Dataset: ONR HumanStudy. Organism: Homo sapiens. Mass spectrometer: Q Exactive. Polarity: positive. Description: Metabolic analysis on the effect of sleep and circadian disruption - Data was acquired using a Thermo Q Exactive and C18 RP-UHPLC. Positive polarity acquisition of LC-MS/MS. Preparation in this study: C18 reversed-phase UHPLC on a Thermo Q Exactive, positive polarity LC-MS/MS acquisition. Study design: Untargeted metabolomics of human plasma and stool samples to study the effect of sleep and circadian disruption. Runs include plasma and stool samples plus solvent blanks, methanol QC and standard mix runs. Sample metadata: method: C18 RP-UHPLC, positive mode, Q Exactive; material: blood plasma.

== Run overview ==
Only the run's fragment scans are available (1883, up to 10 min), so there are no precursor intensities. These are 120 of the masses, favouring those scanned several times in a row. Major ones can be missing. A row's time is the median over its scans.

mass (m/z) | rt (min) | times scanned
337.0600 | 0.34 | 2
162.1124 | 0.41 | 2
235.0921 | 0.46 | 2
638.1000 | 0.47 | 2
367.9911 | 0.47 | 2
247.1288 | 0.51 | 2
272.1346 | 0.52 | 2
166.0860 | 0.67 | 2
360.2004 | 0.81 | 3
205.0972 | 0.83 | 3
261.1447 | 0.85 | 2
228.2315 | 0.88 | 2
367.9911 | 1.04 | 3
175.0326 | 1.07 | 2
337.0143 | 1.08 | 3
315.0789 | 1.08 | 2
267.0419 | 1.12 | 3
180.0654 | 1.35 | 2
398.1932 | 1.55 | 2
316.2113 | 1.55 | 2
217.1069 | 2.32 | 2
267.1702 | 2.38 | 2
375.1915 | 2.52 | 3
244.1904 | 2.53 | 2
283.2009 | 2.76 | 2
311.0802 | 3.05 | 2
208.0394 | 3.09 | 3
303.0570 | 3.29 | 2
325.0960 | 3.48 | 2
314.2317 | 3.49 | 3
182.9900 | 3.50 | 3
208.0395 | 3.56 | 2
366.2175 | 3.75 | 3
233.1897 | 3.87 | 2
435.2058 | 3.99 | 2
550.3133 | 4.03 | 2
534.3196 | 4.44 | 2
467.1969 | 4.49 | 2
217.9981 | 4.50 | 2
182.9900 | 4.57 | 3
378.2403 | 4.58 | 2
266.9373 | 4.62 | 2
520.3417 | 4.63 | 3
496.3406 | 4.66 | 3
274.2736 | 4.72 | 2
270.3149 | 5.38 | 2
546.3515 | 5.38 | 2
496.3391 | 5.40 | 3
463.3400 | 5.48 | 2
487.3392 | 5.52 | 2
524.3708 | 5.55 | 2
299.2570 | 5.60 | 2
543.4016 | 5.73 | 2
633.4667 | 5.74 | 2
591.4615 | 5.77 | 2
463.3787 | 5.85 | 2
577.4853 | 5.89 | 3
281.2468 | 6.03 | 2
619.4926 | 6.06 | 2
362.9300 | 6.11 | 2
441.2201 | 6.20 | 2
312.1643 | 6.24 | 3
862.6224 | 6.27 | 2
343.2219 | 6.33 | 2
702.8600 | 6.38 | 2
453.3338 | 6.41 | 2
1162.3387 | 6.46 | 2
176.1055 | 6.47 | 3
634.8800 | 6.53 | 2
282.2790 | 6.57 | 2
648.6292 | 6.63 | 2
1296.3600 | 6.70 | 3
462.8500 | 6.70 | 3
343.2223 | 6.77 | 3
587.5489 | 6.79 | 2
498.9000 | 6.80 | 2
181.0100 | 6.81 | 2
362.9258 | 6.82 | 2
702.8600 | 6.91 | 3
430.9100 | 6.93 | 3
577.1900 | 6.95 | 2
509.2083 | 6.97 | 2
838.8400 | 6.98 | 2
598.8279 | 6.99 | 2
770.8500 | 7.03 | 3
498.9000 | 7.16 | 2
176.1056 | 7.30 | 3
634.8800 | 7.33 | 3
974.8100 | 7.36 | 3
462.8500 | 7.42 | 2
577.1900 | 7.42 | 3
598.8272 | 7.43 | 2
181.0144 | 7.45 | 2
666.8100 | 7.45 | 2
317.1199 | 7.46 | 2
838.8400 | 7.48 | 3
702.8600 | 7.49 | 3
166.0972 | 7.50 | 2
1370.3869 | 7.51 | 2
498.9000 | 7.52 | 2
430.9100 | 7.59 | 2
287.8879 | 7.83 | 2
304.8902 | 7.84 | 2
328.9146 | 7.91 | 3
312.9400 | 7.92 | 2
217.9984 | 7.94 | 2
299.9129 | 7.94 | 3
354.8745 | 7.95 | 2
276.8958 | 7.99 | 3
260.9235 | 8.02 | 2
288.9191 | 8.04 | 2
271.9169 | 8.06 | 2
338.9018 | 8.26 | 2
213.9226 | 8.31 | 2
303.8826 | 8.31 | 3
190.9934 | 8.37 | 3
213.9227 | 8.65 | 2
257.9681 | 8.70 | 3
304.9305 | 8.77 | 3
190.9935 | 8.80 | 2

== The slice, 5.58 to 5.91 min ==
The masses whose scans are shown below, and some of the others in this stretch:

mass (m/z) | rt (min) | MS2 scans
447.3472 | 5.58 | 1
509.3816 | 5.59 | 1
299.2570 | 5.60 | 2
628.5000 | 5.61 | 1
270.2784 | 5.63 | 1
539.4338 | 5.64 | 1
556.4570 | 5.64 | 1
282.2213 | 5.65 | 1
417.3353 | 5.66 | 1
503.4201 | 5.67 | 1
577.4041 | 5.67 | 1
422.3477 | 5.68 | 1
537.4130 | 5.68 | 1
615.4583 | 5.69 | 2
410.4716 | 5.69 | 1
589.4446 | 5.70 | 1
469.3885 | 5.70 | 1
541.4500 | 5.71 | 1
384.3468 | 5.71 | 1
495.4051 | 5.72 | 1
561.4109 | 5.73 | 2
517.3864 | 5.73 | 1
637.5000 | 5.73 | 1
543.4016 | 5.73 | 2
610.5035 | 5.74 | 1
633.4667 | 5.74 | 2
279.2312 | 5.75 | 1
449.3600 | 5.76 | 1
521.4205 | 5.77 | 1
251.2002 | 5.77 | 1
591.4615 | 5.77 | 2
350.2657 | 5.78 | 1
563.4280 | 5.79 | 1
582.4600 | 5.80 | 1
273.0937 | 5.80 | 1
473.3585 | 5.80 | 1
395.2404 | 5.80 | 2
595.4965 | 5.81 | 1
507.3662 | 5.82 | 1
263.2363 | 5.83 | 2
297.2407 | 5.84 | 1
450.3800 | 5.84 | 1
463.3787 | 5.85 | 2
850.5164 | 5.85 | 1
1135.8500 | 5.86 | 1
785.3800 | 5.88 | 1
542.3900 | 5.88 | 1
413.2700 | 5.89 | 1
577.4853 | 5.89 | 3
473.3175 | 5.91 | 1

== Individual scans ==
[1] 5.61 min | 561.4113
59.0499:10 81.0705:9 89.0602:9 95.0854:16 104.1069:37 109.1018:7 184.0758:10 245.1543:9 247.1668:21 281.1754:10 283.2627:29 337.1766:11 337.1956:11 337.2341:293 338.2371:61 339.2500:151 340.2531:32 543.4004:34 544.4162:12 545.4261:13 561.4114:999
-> Best ion formula, uncertain: C32H58NaO6+. This scan alone may not settle the call.
Peaks:
95.0854 = C7H11+
247.1668 = C14H24NaO2+
283.2627 = C18H35O2+
337.2341 = C18H34NaO4+
339.2500 = C18H36NaO4+
543.4004 = C32H56NaO5+ loss of H2O
561.4114 = C32H58NaO6+ (precursor)

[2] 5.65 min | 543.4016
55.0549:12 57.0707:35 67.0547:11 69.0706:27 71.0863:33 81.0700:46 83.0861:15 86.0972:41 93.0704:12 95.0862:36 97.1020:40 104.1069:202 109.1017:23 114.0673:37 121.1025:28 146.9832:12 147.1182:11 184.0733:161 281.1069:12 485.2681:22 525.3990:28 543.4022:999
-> Fragments with one fitting formula: 109.1017 C8H13+, 104.1069 C5H14NO+, 97.1020 C7H13+, 95.0862 C7H11+, 93.0704 C7H9+, 86.0972 C5H12N+, 83.0861 C6H11+, 81.0700 C6H9+, 71.0863 C5H11+, 69.0706 C5H9+, 67.0547 C5H7+, 57.0707 C4H9+, 55.0549 C4H7+. No confident formula. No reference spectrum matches.

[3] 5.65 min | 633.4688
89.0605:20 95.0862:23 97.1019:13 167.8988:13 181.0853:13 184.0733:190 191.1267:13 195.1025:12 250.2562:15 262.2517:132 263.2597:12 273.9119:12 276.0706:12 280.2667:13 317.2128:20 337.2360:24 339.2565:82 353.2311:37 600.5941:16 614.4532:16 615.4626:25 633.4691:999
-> Fragments with one fitting formula: 97.1019 C7H13+, 95.0862 C7H11+, 89.0605 C4H9O2+. No confident formula. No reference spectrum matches.

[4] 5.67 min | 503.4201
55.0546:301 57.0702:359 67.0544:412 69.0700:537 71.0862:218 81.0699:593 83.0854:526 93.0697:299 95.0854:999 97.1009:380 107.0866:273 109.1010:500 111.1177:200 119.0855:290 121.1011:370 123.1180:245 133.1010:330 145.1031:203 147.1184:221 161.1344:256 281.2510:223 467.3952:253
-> Formula candidates: C31H55N2O3+ 0.88. Top candidate: [M+H]+ of C31H54N2O3. Assuming C31H55N2O3+: fragments: 133.1010 C10H13+, 121.1011 C9H13+, 119.0855 C9H11+, 111.1177 C8H15+, 109.1010 C8H13+, 97.1009 C7H13+, 95.0854 C7H11+, 93.0697 C7H9+, 83.0854 C6H11+, 81.0699 C6H9+, 71.0862 C5H11+, 69.0700 C5H9+, 67.0544 C5H7+, 57.0702 C4H9+, 55.0546 C4H7+. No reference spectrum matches.

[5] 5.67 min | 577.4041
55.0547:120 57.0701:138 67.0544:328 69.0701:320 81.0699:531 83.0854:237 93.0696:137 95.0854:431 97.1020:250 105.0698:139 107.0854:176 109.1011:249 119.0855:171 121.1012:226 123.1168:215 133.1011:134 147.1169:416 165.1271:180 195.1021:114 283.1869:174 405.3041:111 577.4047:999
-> C32H58NaO7+; most likely C32H58O7 as [M+Na]+. No structure assigned. This scan alone may not settle the call.
Peaks:
55.0547 = C4H7+
57.0701 = C4H9+
67.0544 = C5H7+
69.0701 = C5H9+
81.0699 = C6H9+
83.0854 = C6H11+
93.0696 = C7H9+
95.0854 = C7H11+
97.1020 = C7H13+
105.0698 = C8H9+
107.0854 = C8H11+
109.1011 = C8H13+
119.0855 = C9H11+
121.1012 = C9H13+
123.1168 = C9H15+
133.1011 = C10H13+
147.1169 = C11H15+
165.1271 = C11H17O+
195.1021 = C11H15O3+
283.1869 = C14H28NaO4+
577.4047 = C32H58NaO7+ (precursor)

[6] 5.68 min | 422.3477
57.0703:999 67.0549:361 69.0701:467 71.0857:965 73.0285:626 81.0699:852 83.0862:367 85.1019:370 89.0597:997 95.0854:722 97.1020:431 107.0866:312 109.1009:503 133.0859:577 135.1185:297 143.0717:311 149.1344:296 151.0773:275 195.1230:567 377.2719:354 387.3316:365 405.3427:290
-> Best ion formula, uncertain: C22H48NO6+. This scan alone may not settle the call.
Peaks:
57.0703 = C4H9+
67.0549 = C5H7+
69.0701 = C5H9+
71.0857 = C5H11+
73.0285 = C3H5O2+
81.0699 = C6H9+
83.0862 = C6H11+
85.1019 = C6H13+
95.0854 = C7H11+
97.1020 = C7H13+
109.1009 = C8H13+
195.1230 = C8H19O5+

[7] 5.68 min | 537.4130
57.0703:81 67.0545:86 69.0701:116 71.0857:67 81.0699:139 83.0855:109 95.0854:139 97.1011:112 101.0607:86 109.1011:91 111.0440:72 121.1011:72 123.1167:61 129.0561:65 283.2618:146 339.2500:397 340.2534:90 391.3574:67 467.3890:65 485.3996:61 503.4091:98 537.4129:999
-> Precursor loses C6H10O4 to 391.3574. Fragments with one fitting formula: 123.1167 C9H15+, 121.1011 C9H13+, 109.1011 C8H13+, 97.1011 C7H13+, 95.0854 C7H11+, 83.0855 C6H11+, 81.0699 C6H9+, 71.0857 C5H11+, 69.0701 C5H9+, 67.0545 C5H7+, 57.0703 C4H9+. No confident formula. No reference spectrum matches.

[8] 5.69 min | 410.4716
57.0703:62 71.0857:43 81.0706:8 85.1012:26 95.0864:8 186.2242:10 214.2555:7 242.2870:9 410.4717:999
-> Ion formula C28H60N+; adduct and structure open. Likely class: Organonitrogen compounds.
Peaks:
57.0703 = C4H9+
71.0857 = C5H11+
85.1012 = C6H13+
410.4717 = C28H60N+ (precursor)

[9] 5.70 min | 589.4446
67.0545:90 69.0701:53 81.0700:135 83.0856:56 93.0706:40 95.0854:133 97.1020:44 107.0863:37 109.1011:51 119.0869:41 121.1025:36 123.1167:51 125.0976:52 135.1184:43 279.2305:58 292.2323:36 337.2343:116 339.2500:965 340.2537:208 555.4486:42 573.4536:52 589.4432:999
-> Fragments with one fitting formula: 123.1167 C9H15+, 109.1011 C8H13+, 95.0854 C7H11+, 83.0856 C6H11+, 81.0700 C6H9+, 69.0701 C5H9+, 67.0545 C5H7+. No confident formula. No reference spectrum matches.

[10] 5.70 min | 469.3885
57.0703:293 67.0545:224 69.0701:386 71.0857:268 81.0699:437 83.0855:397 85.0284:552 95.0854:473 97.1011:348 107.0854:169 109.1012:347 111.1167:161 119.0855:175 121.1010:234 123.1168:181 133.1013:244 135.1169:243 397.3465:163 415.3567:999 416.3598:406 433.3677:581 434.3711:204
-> Precursor loses 2 H2O to 433.3677, 3 H2O to 415.3567. Formula candidates: C28H53O5+ 0.66. Top candidate: [M+H]+ of C28H52O5. Assuming C28H53O5+: assigned ions: 433.3677 C28H49O3+, 415.3567 C28H47O2+, 397.3465 C28H45O+, 135.1169 C10H15+, 133.1013 C10H13+, 123.1168 C9H15+, 121.1010 C9H13+, 119.0855 C9H11+, 111.1167 C8H15+, 109.1012 C8H13+, 107.0854 C8H11+, 97.1011 C7H13+, 95.0854 C7H11+, 85.0284 C4H5O2+, 83.0855 C6H11+, 81.0699 C6H9+, 71.0857 C5H11+, 69.0701 C5H9+, 67.0545 C5H7+, 57.0703 C4H9+. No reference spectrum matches.

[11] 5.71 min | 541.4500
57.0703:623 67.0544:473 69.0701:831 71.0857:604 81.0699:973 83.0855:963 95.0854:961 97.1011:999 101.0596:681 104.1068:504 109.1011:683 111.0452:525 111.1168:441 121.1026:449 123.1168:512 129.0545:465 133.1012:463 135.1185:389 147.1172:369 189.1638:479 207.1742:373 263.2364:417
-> Fragments with one fitting formula: 147.1172 C11H15+, 133.1012 C10H13+, 123.1168 C9H15+, 111.1168 C8H15+, 109.1011 C8H13+, 104.1068 C5H14NO+, 97.1011 C7H13+, 95.0854 C7H11+, 83.0855 C6H11+, 81.0699 C6H9+, 71.0857 C5H11+, 69.0701 C5H9+, 67.0544 C5H7+, 57.0703 C4H9+. No confident formula. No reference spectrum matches.

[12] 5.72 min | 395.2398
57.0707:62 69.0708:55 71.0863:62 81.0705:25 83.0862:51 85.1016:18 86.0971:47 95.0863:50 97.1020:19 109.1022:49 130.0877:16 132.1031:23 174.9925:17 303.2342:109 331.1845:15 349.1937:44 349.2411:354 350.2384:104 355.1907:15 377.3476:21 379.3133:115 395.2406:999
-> Fragments with one fitting formula: 97.1020 C7H13+, 95.0863 C7H11+, 86.0971 C5H12N+, 83.0862 C6H11+, 81.0705 C6H9+, 71.0863 C5H11+, 69.0708 C5H9+, 57.0707 C4H9+. No confident formula. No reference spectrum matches.

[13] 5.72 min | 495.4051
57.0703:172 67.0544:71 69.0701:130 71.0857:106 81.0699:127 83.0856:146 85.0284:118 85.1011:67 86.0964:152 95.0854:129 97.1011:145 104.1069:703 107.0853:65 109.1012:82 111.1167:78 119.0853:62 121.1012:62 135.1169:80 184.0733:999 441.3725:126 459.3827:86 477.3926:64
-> Precursor loses 3 H2O to 441.3725. Fragments with one fitting formula: 135.1169 C10H15+, 121.1012 C9H13+, 119.0853 C9H11+, 111.1167 C8H15+, 109.1012 C8H13+, 107.0853 C8H11+, 104.1069 C5H14NO+, 97.1011 C7H13+, 95.0854 C7H11+, 86.0964 C5H12N+, 85.1011 C6H13+, 85.0284 C4H5O2+, 83.0856 C6H11+, 81.0699 C6H9+, 71.0857 C5H11+, 69.0701 C5H9+, 67.0544 C5H7+, 57.0703 C4H9+. No confident formula. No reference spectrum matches.

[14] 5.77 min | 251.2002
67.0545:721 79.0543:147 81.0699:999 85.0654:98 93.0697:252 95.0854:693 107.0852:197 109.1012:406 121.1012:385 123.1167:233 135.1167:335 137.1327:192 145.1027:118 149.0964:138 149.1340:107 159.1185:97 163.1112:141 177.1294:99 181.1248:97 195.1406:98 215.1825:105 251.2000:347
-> Ion formula C16H27O2+; adduct and structure open.
Peaks:
67.0545 = C5H7+ loss of C11H20O2
79.0543 = C6H7+ loss of C10H20O2
81.0699 = C6H9+ loss of C10H18O2
85.0654 = C5H9O+ loss of C11H18O
93.0697 = C7H9+ loss of C9H18O2
95.0854 = C7H11+ loss of C9H16O2
107.0852 = C8H11+ loss of C8H16O2
109.1012 = C8H13+ loss of C8H14O2
121.1012 = C9H13+ loss of C7H14O2
123.1167 = C9H15+ loss of C7H12O2
135.1167 = C10H15+ loss of C6H12O2
137.1327 = C10H17+ loss of C6H10O2
149.0964 = C10H13O+ loss of C6H14O
163.1112 = C11H15O+ loss of C5H12O
251.2000 = C16H27O2+ (precursor)

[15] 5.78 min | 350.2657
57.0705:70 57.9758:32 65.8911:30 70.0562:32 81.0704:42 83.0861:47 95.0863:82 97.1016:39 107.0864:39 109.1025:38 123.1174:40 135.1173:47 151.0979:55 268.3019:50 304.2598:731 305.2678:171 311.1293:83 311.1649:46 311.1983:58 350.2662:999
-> Best ion formula, uncertain: C19H37NNaO3+. This ion alone may not settle the call.
Peaks:
57.0705 = C4H9+
81.0704 = C6H9+
83.0861 = C6H11+
95.0863 = C7H11+
97.1016 = C7H13+
107.0864 = C8H11+
123.1174 = C9H15+
135.1173 = C10H15+
304.2598 = C18H35NNaO+ loss of CH2O2
350.2662 = C19H37NNaO3+ (precursor)

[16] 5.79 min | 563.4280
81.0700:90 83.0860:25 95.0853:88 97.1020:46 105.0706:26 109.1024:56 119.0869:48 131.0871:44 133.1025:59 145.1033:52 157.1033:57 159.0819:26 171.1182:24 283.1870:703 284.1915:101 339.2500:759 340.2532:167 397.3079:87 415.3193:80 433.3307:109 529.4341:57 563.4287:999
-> C32H60NaO6+; most likely C32H60O6 as [M+Na]+. No structure assigned. This ion alone may not settle the call.
Peaks:
81.0700 = C6H9+
95.0853 = C7H11+
97.1020 = C7H13+
283.1870 = C14H28NaO4+
339.2500 = C18H36NaO4+
415.3193 = C25H44NaO3+ loss of C7H16O3
433.3307 = C25H46NaO4+ loss of C7H14O2
563.4287 = C32H60NaO6+ (precursor)

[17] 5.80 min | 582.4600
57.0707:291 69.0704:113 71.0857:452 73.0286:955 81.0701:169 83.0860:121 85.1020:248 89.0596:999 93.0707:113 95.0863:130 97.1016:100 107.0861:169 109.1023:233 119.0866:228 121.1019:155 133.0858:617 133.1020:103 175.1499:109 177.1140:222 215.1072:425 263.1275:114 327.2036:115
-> Ion formula C30H64NO9+; adduct and structure open. This scan alone may not settle the call.
Peaks:
57.0707 = C4H9+
69.0704 = C5H9+
71.0857 = C5H11+
73.0286 = C3H5O2+
81.0701 = C6H9+
83.0860 = C6H11+
85.1020 = C6H13+
89.0596 = C4H9O2+
93.0707 = C7H9+
95.0863 = C7H11+
97.1016 = C7H13+
107.0861 = C8H11+
121.1019 = C9H13+
133.0858 = C6H13O3+
133.1020 = C10H13+
177.1140 = C11H15NO+•
215.1072 = C14H15O2+
263.1275 = C15H19O4+

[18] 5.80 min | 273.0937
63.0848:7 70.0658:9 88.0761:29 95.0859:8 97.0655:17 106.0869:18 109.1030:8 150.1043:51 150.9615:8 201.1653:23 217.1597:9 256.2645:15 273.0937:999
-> Fragments with one fitting formula: 97.0655 C6H9O+, 95.0859 C7H11+, 70.0658 C4H8N+. No confident formula. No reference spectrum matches.

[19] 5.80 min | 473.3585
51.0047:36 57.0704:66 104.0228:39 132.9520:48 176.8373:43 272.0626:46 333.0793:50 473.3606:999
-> Best ion formula, uncertain: C28H50NaO4+. This ion alone may not settle the call.

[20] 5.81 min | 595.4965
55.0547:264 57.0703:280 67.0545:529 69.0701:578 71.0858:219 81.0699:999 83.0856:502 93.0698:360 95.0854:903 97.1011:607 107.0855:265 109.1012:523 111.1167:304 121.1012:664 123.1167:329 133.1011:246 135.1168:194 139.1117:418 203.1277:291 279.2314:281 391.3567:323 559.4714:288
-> C36H67O6+; most likely C36H66O6 as [M+H]+. No structure assigned. This scan alone may not settle the call.
Peaks:
55.0547 = C4H7+
57.0703 = C4H9+
67.0545 = C5H7+
69.0701 = C5H9+
71.0858 = C5H11+
81.0699 = C6H9+
83.0856 = C6H11+
93.0698 = C7H9+
95.0854 = C7H11+
97.1011 = C7H13+
107.0855 = C8H11+
109.1012 = C8H13+
111.1167 = C8H15+
121.1012 = C9H13+
123.1167 = C9H15+
133.1011 = C10H13+
135.1168 = C10H15+
139.1117 = C9H15O+
203.1277 = C10H19O4+
279.2314 = C18H31O2+
391.3567 = C26H47O2+
559.4714 = C36H63O4+ loss of 2 H2O

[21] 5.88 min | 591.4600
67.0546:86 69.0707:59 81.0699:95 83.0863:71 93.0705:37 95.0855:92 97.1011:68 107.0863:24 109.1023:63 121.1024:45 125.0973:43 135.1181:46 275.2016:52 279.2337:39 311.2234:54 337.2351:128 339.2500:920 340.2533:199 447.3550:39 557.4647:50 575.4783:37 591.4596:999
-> Best ion formula, uncertain: C36H63O6+. This scan alone may not settle the call.

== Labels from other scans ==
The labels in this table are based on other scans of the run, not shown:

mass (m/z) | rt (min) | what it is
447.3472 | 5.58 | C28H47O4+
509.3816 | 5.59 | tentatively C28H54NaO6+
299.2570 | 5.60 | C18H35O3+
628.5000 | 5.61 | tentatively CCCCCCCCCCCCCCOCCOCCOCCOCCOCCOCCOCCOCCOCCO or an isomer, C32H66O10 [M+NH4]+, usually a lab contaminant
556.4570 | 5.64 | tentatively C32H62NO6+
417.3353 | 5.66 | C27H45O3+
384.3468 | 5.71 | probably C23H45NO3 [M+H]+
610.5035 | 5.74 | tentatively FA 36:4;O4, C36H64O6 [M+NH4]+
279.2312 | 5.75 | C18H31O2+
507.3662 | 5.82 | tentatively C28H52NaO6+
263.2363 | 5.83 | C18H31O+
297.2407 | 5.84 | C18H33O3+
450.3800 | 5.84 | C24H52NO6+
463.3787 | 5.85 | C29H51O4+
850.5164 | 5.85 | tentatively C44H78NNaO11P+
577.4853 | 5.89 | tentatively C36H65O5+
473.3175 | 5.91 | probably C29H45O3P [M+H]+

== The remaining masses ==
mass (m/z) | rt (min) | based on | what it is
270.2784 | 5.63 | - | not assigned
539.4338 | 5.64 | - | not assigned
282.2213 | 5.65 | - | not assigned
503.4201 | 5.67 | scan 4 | not assigned
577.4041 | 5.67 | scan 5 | probably C32H58O7 [M+Na]+
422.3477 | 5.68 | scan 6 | tentatively C22H48NO6+
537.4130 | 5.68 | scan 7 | not assigned
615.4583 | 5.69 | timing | probably [M+Na]+ of the molecule that gives 610.5035 (tentatively FA 36:4;O4)
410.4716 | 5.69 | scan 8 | C28H60N+
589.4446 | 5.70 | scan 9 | not assigned
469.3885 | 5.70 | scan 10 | not assigned
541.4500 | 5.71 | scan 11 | not assigned
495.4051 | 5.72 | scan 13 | not assigned
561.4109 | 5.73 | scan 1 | tentatively C32H58NaO6+
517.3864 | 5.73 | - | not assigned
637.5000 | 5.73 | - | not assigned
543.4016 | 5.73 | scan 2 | not assigned
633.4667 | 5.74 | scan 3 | not assigned
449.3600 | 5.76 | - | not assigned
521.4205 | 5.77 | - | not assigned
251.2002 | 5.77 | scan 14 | C16H27O2+
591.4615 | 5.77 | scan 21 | tentatively C36H63O6+
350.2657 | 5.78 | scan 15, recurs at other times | tentatively C19H37NNaO3+ (perhaps background, or a peak's tail)
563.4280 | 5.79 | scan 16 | probably C32H60O6 [M+Na]+
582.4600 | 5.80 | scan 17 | probably C30H64NO9+
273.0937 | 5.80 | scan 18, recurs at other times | not assigned (perhaps background, or a peak's tail)
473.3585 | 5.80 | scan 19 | tentatively C28H50NaO4+
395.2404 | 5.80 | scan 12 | not assigned
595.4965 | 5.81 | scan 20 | probably C36H66O6 [M+H]+
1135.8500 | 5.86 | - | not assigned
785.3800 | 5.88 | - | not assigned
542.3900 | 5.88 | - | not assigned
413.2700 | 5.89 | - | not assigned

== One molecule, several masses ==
- At 5.74 min, 2 masses probably come from one molecule, tentatively FA 36:4;O4 (C36H64O6): 610.5035 [M+NH4]+ and 615.4583 [M+Na]+.